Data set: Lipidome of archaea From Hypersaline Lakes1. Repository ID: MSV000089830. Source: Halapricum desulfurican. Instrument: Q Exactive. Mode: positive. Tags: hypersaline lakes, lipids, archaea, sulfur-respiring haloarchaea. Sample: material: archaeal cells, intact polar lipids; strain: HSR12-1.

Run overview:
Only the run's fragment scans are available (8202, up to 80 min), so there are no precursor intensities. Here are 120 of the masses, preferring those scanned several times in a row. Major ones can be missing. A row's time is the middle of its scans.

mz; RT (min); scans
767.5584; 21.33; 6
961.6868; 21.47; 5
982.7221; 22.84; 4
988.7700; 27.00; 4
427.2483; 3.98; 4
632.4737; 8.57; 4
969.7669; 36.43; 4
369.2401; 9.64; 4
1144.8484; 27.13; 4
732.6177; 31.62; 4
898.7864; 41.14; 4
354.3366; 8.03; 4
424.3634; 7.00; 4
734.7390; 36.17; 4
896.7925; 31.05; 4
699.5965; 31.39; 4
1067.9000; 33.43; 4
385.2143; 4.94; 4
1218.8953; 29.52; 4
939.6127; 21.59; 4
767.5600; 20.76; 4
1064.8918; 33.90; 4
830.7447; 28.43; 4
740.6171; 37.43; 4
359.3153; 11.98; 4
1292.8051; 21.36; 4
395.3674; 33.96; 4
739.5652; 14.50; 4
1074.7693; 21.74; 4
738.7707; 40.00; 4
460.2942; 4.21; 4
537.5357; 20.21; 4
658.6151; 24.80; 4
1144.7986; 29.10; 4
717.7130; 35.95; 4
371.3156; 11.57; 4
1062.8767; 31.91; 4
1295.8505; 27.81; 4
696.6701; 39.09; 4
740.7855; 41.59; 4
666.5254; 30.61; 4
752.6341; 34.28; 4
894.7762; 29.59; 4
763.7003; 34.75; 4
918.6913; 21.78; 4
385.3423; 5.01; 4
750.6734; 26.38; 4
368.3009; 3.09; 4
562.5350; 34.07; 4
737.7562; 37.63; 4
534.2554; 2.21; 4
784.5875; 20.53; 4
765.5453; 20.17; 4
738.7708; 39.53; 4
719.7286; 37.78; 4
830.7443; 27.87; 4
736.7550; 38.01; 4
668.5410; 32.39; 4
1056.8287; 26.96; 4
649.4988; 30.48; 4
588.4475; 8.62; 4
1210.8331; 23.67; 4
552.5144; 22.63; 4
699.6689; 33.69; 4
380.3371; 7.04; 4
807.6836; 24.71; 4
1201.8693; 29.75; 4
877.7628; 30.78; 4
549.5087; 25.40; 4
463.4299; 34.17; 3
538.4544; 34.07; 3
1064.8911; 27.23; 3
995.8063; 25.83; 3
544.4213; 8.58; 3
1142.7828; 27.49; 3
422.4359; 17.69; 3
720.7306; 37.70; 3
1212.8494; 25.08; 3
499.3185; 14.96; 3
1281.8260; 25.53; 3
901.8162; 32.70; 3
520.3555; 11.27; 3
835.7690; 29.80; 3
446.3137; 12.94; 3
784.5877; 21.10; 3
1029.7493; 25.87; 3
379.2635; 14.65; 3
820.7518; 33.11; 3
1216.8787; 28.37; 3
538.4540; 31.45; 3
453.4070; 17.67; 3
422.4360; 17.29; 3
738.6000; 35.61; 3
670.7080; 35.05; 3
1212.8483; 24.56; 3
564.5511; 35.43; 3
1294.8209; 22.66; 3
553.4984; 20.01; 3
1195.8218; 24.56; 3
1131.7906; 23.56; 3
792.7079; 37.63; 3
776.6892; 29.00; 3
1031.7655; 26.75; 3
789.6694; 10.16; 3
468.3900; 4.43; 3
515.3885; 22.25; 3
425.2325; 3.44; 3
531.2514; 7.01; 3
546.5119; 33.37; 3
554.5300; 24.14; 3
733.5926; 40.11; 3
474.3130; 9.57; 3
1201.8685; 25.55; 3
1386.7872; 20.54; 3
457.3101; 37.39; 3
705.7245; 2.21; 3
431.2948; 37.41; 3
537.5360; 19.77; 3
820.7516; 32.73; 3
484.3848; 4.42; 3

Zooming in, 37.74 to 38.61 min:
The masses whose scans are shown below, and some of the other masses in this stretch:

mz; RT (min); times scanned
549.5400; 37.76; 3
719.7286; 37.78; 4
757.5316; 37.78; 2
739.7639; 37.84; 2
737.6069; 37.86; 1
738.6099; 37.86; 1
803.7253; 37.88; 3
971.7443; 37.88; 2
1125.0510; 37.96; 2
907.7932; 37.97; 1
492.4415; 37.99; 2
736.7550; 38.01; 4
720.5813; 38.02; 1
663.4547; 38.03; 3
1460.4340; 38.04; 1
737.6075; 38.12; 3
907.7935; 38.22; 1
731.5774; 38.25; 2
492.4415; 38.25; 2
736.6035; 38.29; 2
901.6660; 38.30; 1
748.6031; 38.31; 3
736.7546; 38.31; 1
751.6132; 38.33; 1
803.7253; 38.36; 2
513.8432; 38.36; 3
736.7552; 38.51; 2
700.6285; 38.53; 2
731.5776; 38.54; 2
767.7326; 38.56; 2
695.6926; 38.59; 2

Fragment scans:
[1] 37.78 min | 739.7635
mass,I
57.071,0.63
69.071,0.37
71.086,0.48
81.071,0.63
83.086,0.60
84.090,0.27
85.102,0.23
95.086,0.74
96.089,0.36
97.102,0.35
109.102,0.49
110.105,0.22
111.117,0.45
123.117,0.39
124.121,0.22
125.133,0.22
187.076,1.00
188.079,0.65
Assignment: Low-mass fragments fit 125.133 C9H17+, 123.117 C9H15+, 111.117 C8H15+, 109.102 C8H13+, 97.102 C7H13+, 95.086 C7H11+, 85.102 C6H13+, 83.086 C6H11+, 81.071 C6H9+, 69.071 C5H9+. Formula: undetermined. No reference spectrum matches.

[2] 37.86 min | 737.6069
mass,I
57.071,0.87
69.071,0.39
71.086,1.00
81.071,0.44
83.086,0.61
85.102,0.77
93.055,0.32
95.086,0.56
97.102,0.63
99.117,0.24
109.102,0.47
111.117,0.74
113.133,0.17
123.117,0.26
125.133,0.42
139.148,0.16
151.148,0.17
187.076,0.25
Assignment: Low-mass fragments fit 151.148 C11H19+, 139.148 C10H19+, 125.133 C9H17+, 123.117 C9H15+, 113.133 C8H17+, 111.117 C8H15+, 109.102 C8H13+, 99.117 C7H15+, 97.102 C7H13+, 95.086 C7H11+, 93.055 C3H9O3+, 85.102 C6H13+, 83.086 C6H11+, 81.071 C6H9+, 71.086 C5H11+, 69.071 C5H9+. Formula: undetermined. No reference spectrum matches.

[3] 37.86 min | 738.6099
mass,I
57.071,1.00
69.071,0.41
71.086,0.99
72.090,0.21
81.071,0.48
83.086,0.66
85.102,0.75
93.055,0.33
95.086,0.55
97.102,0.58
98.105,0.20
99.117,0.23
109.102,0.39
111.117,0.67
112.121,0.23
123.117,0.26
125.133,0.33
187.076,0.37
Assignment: Low-mass fragments fit 125.133 C9H17+, 123.117 C9H15+, 111.117 C8H15+, 109.102 C8H13+, 99.117 C7H15+, 97.102 C7H13+, 95.086 C7H11+, 93.055 C3H9O3+, 85.102 C6H13+, 83.086 C6H11+, 81.071 C6H9+, 71.086 C5H11+, 69.071 C5H9+. Formula: undetermined. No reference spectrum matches.

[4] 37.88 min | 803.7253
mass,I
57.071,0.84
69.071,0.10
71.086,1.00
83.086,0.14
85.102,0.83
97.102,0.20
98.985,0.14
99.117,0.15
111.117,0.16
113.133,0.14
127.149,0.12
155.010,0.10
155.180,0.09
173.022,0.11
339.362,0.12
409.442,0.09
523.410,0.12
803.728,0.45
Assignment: Ion formula probably C48H100O6P+. Confidence 0.56.
Fragment ions: 803.728: C48H100O6P+ (precursor); 409.442: C28H57O+; 173.022: C3H10O6P+; 155.180: C11H23+; 155.010: C3H8O5P+; 127.149: C9H19+; 113.133: C8H17+; 111.117: C8H15+; 99.117: C7H15+; 98.985: H4O4P+; 97.102: C7H13+; 85.102: C6H13+; 83.086: C6H11+; 71.086: C5H11+; 69.071: C5H9+; 57.071: C4H9+

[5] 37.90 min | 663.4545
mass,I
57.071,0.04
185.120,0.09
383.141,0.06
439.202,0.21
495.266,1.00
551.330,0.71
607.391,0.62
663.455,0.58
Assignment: [M+H]+ of Tris(2,4-di-tert-butylphenyl)phosphate (C42H63O4P); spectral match. CC(C)(C)c1ccc(OP(=O)(Oc2ccc(C(C)(C)C)cc2C(C)(C)C)Oc2ccc(C(C)(C)C)cc2C(C)(C)C)c(C(C)(C)C)c1 Regioisomers cannot be ruled out by MS2. Belongs to Organic acids and derivatives > Organic phosphoric acids and derivatives.
Fragment ions: 663.455: C42H64O4P+ (precursor); 551.330: C34H48O4P+

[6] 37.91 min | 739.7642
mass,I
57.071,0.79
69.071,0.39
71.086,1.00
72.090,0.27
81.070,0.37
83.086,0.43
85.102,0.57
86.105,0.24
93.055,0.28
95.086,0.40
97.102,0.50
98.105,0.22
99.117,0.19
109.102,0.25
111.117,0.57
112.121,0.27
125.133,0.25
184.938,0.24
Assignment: Low-mass fragments fit 125.133 C9H17+, 111.117 C8H15+, 109.102 C8H13+, 99.117 C7H15+, 97.102 C7H13+, 95.086 C7H11+, 93.055 C3H9O3+, 85.102 C6H13+, 83.086 C6H11+, 81.070 C6H9+, 69.071 C5H9+. Formula: undetermined. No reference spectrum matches.

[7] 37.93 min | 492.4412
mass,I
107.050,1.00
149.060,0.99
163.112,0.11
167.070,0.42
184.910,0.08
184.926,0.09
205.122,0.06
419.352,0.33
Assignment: Ion C31H58NO3+, likely [M+NH4]+ of C31H54O3; structure open. Confidence 0.99.
Candidates for C31H54O3 [M+NH4]+, with the chance of each: octadecyl 3-(3-tert-butyl-4-hydroxyphenyl)propanoate, CCCCCCCCCCCCCCCCCCOC(=O)CCc1ccc(O)c(C(C)(C)C)c1 (62%); tetradecyl 3-(3,5-ditert-butyl-4-hydroxyphenyl)propanoate, CCCCCCCCCCCCCCOC(=O)CCc1cc(C(C)(C)C)c(O)c(C(C)(C)C)c1 (4%); none of these (34%)
Fragment ions: 167.070: C9H11O3+; 163.112: C11H15O+; 149.060: C9H9O2+; 107.050: C7H7O+

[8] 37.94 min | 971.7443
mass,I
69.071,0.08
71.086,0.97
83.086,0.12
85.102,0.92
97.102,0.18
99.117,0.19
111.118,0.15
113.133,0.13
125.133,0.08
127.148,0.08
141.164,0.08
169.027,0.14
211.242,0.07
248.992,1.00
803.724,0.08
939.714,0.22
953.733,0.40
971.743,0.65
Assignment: Low-mass fragments fit 127.148 C9H19+, 125.133 C9H17+, 113.133 C8H17+, 111.118 C8H15+, 99.117 C7H15+, 97.102 C7H13+, 85.102 C6H13+, 83.086 C6H11+, 71.086 C5H11+, 69.071 C5H9+. Formula: undetermined. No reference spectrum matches.

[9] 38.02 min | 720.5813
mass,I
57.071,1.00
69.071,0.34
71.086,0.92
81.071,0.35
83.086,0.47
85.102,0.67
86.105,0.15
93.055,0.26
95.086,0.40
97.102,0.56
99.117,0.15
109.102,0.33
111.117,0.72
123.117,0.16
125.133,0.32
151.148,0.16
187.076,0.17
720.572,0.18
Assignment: Low-mass fragments fit 151.148 C11H19+, 125.133 C9H17+, 123.117 C9H15+, 111.117 C8H15+, 109.102 C8H13+, 99.117 C7H15+, 97.102 C7H13+, 95.086 C7H11+, 93.055 C3H9O3+, 85.102 C6H13+, 83.086 C6H11+, 81.071 C6H9+. Formula: undetermined. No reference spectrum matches.

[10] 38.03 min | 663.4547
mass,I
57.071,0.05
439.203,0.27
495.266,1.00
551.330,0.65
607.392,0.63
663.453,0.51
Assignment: [M+H]+ of Tris(2,4-di-tert-butylphenyl)phosphate (C42H63O4P); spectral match. CC(C)(C)c1ccc(OP(=O)(Oc2ccc(C(C)(C)C)cc2C(C)(C)C)Oc2ccc(C(C)(C)C)cc2C(C)(C)C)c(C(C)(C)C)c1 Stereochemistry is not determined.
Fragment ions: 663.453: C42H64O4P+ (precursor); 607.392: C38H56O4P+; 551.330: C34H48O4P+

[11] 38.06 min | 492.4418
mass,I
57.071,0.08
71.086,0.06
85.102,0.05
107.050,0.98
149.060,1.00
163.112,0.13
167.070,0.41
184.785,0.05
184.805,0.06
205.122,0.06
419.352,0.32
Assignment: Ion C31H58NO3+, likely [M+NH4]+ of C31H54O3; structure open. Confidence 0.99. Class: Fatty Acyls.
Candidates for C31H54O3 [M+NH4]+, with the chance of each: octadecyl 3-(3-tert-butyl-4-hydroxyphenyl)propanoate, CCCCCCCCCCCCCCCCCCOC(=O)CCc1ccc(O)c(C(C)(C)C)c1 (62%); tetradecyl 3-(3,5-ditert-butyl-4-hydroxyphenyl)propanoate, CCCCCCCCCCCCCCOC(=O)CCc1cc(C(C)(C)C)c(O)c(C(C)(C)C)c1 (4%); none of these (34%)
Fragment ions: 167.070: C9H11O3+; 163.112: C11H15O+; 149.060: C9H9O2+; 107.050: C7H7O+; 85.102: C6H13+; 71.086: C5H11+; 57.071: C4H9+

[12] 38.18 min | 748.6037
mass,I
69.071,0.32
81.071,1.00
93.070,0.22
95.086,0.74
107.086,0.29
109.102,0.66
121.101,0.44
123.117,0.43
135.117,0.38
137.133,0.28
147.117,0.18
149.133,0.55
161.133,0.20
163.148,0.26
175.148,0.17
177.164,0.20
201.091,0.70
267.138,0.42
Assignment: Ion C52H78NO2+, likely [M+NH4]+ of C52H74O2; structure open. Confidence 0.97. Class: Prenol lipids.
Fragment ions: 201.091: C13H13O2+; 177.164: C13H21+; 175.148: C13H19+; 163.148: C12H19+; 161.133: C12H17+; 149.133: C11H17+; 147.117: C11H15+; 137.133: C10H17+; 135.117: C10H15+; 123.117: C9H15+; 121.101: C9H13+; 109.102: C8H13+; 107.086: C8H11+; 95.086: C7H11+; 93.070: C7H9+; 81.071: C6H9+; 69.071: C5H9+

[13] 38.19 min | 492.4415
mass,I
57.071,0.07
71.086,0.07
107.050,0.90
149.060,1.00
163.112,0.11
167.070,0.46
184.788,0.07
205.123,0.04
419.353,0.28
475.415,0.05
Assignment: Ion C31H58NO3+, likely [M+NH4]+ of C31H54O3; structure open. Confidence 0.99.
Candidates for C31H54O3 [M+NH4]+, with the chance of each: octadecyl 3-(3-tert-butyl-4-hydroxyphenyl)propanoate, CCCCCCCCCCCCCCCCCCOC(=O)CCc1ccc(O)c(C(C)(C)C)c1 (62%); tetradecyl 3-(3,5-ditert-butyl-4-hydroxyphenyl)propanoate, CCCCCCCCCCCCCCOC(=O)CCc1cc(C(C)(C)C)c(O)c(C(C)(C)C)c1 (4%); none of these (34%)
Fragment ions: 419.353: C27H47O3+; 205.123: C13H17O2+; 167.070: C9H11O3+; 163.112: C11H15O+; 149.060: C9H9O2+; 107.050: C7H7O+; 71.086: C5H11+; 57.071: C4H9+

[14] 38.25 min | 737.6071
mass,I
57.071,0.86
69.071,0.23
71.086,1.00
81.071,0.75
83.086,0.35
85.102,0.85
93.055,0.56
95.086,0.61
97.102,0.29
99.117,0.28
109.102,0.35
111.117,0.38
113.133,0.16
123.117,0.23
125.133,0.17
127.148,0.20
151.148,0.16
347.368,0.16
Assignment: Low-mass fragments fit 127.148 C9H19+, 125.133 C9H17+, 123.117 C9H15+, 113.133 C8H17+, 111.117 C8H15+, 109.102 C8H13+, 99.117 C7H15+, 97.102 C7H13+, 95.086 C7H11+, 93.055 C3H9O3+, 85.102 C6H13+, 83.086 C6H11+, 81.071 C6H9+. Formula: undetermined. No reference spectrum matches.

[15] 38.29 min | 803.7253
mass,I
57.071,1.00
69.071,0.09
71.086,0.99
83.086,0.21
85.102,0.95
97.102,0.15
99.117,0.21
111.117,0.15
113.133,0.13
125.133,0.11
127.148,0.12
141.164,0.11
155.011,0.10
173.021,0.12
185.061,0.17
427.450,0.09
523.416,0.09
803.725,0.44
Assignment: Ion formula probably C48H100O6P+. Confidence 0.56.
Fragment ions: 803.725: C48H100O6P+ (precursor); 523.416: C28H60O6P+; 173.021: C3H10O6P+; 155.011: C3H8O5P+; 141.164: C10H21+; 127.148: C9H19+; 125.133: C9H17+; 113.133: C8H17+; 111.117: C8H15+; 99.117: C7H15+; 97.102: C7H13+; 85.102: C6H13+; 83.086: C6H11+; 71.086: C5H11+; 69.071: C5H9+; 57.071: C4H9+

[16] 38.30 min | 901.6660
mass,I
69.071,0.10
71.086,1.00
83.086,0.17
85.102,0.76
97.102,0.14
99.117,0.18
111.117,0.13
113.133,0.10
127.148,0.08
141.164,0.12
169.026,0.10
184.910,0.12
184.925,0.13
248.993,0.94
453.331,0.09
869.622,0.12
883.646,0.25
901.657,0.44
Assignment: Tentatively PGP-Me, COP(=O)(O)OCC(O)COP(=O)(O)OCC(COCCC(C)CCCC(C)CCCC(C)CCCC(C)C)OCCC(C)CCCC(C)CCCC(C)CCCC(C)C or a related isomer (C47H98O11P2, [M+H]+). Confidence 0.51.
Fragment ions: 248.993: C4H11O8P2+; 169.026: C4H10O5P+; 141.164: C10H21+; 127.148: C9H19+; 113.133: C8H17+; 111.117: C8H15+; 99.117: C7H15+; 97.102: C7H13+; 85.102: C6H13+; 83.086: C6H11+; 71.086: C5H11+; 69.071: C5H9+

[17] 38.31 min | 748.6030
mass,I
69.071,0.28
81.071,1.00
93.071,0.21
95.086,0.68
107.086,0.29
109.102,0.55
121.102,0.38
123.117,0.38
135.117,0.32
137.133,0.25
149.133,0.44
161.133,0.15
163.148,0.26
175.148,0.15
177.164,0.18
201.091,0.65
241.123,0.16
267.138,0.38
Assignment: Ion C52H78NO2+, likely [M+NH4]+ of C52H74O2; structure open. Confidence 0.97. Class: Prenol lipids.
Fragment ions: 241.123: C16H17O2+; 201.091: C13H13O2+; 177.164: C13H21+; 175.148: C13H19+; 163.148: C12H19+; 161.133: C12H17+; 149.133: C11H17+; 137.133: C10H17+; 135.117: C10H15+; 123.117: C9H15+; 121.102: C9H13+; 109.102: C8H13+; 107.086: C8H11+; 95.086: C7H11+; 93.071: C7H9+; 81.071: C6H9+; 69.071: C5H9+

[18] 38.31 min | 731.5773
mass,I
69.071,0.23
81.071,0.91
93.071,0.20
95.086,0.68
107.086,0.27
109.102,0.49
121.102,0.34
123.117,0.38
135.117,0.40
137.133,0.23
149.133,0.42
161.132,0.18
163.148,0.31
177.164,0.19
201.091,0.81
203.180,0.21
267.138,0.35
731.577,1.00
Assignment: Comes out with scan 12, and together they fit one molecule, C52H74O2, as [M+NH4]+ there and [M+H]+ here. The ion is then C52H75O2+.
Candidates for C52H74O2 [M+H]+, with the chance of each: Methylmenaquinone MMK-8, CC(C)=CCCC(C)=CCCC(C)=CCCC(C)=CCCC(C)=CCCC(C)=CCCC(C)=CCCC(C)=CCC1=C(C)C(=O)c2c(C)cccc2C1=O (14%); CC(C)=CCCC(C)=CCCC(C)=CCCC(C)=CCCC(C)=CCCC(C)=CCCC(C)=CCCC(C)=CCC1=CC(=O)c2c(C)ccc(C)c2C1=O (12%); none of these (74%)
Fragment ions: 731.577: C52H75O2+ (precursor); 203.180: C15H23+; 201.091: C13H13O2+; 177.164: C13H21+; 163.148: C12H19+; 161.132: C12H17+; 149.133: C11H17+; 137.133: C10H17+; 135.117: C10H15+; 123.117: C9H15+; 121.102: C9H13+; 109.102: C8H13+; 107.086: C8H11+; 95.086: C7H11+; 93.071: C7H9+; 81.071: C6H9+; 69.071: C5H9+

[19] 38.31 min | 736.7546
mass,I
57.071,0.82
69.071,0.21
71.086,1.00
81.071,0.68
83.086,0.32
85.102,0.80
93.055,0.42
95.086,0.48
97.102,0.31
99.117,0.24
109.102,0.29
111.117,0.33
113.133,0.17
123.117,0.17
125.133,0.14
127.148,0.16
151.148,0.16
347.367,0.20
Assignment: Ion formula probably C48H98NO3+. Confidence 0.63.
Fragment ions: 151.148: C11H19+; 127.148: C9H19+; 125.133: C9H17+; 123.117: C9H15+; 113.133: C8H17+; 111.117: C8H15+; 109.102: C8H13+; 99.117: C7H15+; 97.102: C7H13+; 95.086: C7H11+; 93.055: C3H9O3+; 85.102: C6H13+; 83.086: C6H11+; 81.071: C6H9+; 71.086: C5H11+; 69.071: C5H9+; 57.071: C4H9+

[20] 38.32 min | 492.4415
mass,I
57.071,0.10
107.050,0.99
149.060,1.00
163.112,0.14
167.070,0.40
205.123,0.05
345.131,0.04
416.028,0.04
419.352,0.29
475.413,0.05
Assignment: Ion C31H58NO3+, likely [M+NH4]+ of C31H54O3; structure open. Confidence 0.99. Class: Fatty Acyls.
Candidates for C31H54O3 [M+NH4]+, with the chance of each: octadecyl 3-(3-tert-butyl-4-hydroxyphenyl)propanoate, CCCCCCCCCCCCCCCCCCOC(=O)CCc1ccc(O)c(C(C)(C)C)c1 (62%); tetradecyl 3-(3,5-ditert-butyl-4-hydroxyphenyl)propanoate, CCCCCCCCCCCCCCOC(=O)CCc1cc(C(C)(C)C)c(O)c(C(C)(C)C)c1 (4%); none of these (34%)
Fragment ions: 205.123: C13H17O2+; 167.070: C9H11O3+; 163.112: C11H15O+; 149.060: C9H9O2+; 107.050: C7H7O+; 57.071: C4H9+

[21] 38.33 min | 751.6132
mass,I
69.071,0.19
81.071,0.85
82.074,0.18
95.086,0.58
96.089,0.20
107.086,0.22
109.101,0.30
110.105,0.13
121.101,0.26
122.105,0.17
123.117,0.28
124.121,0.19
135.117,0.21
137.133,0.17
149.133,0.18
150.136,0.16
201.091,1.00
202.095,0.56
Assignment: Low-mass fragments fit 149.133 C11H17+, 137.133 C10H17+, 123.117 C9H15+, 109.101 C8H13+, 107.086 C8H11+, 95.086 C7H11+, 81.071 C6H9+, 69.071 C5H9+. Formula: undetermined. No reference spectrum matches.

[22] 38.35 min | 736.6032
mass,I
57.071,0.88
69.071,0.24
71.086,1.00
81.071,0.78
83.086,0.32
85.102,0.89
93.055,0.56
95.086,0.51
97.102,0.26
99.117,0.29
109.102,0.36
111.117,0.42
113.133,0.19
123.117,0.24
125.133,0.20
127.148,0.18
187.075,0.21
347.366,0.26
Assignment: Ion C51H78NO2+, likely [M+NH4]+ of C51H74O2; structure open. Confidence 0.83. Class: Prenol lipids. A better scan would help confirm this.
Candidates for C51H74O2 [M+NH4]+, with the chance of each: Menaquinone MK-8(VIII-H2), CC(=CCCC(C)=CCCC(C)=CCCC(C)=CCC1=C(C)C(=O)c2ccccc2C1=O)CCC=C(C)CCC=C(C)CCC=C(C)CCCC(C)C (10%); CC(=CCCC(C)=CCCC(C)CCCC(C)=CCC1=C(C)C(=O)c2ccccc2C1=O)CCC=C(C)CCC=C(C)CCC1C(C)=CCCC1(C)C (3%); none of these (87%)
Fragment ions: 187.075: C12H11O2+; 127.148: C9H19+; 125.133: C9H17+; 123.117: C9H15+; 113.133: C8H17+; 111.117: C8H15+; 109.102: C8H13+; 99.117: C7H15+; 97.102: C7H13+; 95.086: C7H11+; 85.102: C6H13+; 83.086: C6H11+; 81.071: C6H9+; 71.086: C5H11+; 69.071: C5H9+; 57.071: C4H9+

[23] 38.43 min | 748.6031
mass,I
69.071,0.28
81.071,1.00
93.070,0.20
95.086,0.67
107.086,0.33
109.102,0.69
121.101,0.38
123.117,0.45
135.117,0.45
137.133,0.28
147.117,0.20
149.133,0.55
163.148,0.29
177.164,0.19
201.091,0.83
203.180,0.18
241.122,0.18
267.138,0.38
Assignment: Ion C52H78NO2+, likely [M+NH4]+ of C52H74O2; structure open. Confidence 0.97. Class: Prenol lipids.
Fragment ions: 203.180: C15H23+; 201.091: C13H13O2+; 177.164: C13H21+; 163.148: C12H19+; 149.133: C11H17+; 147.117: C11H15+; 137.133: C10H17+; 135.117: C10H15+; 123.117: C9H15+; 121.101: C9H13+; 109.102: C8H13+; 107.086: C8H11+; 95.086: C7H11+; 93.070: C7H9+; 81.071: C6H9+; 69.071: C5H9+

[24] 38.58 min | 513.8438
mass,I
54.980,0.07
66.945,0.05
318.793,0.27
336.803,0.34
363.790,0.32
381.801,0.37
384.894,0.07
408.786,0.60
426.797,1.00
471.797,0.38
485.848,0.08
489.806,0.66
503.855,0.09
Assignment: Likely inorganic or metal-containing ion. Confidence 0.80.

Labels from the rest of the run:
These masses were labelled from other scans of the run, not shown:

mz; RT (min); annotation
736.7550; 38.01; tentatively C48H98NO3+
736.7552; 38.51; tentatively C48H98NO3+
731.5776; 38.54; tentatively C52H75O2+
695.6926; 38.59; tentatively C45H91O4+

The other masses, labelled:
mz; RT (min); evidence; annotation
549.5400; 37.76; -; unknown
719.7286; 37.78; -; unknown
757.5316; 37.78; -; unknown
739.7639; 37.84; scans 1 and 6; unknown
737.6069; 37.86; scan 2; unknown
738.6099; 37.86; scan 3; unknown
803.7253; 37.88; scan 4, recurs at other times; tentatively C48H100O6P+ (perhaps background, or a peak's tail)
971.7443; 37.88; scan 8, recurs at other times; unknown (perhaps background, or a peak's tail)
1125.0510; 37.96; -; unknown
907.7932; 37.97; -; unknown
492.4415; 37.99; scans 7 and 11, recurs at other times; probably C31H54O3 [M+NH4]+ (perhaps background, or a peak's tail)
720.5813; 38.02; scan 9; unknown
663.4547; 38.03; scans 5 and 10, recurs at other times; putatively Tris(2,4-di-tert-butylphenyl)phosphate, C42H63O4P [M+H]+, usually a lab contaminant (perhaps background, or a peak's tail)
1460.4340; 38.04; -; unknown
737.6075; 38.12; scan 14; unknown
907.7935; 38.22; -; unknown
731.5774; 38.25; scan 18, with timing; probably [M+H]+ of the molecule that gives 748.6031 (C52H74O2)
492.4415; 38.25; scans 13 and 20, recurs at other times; probably C31H54O3 [M+NH4]+ (perhaps background, or a peak's tail)
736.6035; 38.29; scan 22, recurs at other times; probably C51H74O2 [M+NH4]+ (perhaps background, or a peak's tail)
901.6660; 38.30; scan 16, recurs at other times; tentatively PGP-Me or an isomer, C47H98O11P2 [M+H]+ (perhaps background, or a peak's tail)
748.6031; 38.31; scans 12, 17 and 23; probably C52H74O2 [M+NH4]+
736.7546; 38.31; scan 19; tentatively C48H98NO3+
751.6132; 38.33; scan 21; unknown
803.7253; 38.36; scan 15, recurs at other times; tentatively C48H100O6P+ (perhaps background, or a peak's tail)
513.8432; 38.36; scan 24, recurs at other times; probably an inorganic or metal-containing ion (perhaps background, or a peak's tail)
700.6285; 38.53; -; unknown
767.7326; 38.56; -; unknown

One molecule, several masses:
- At 38.31 min, 2 masses probably come from one molecule, C52H74O2: 748.6031 [M+NH4]+ and 731.5774 [M+H]+.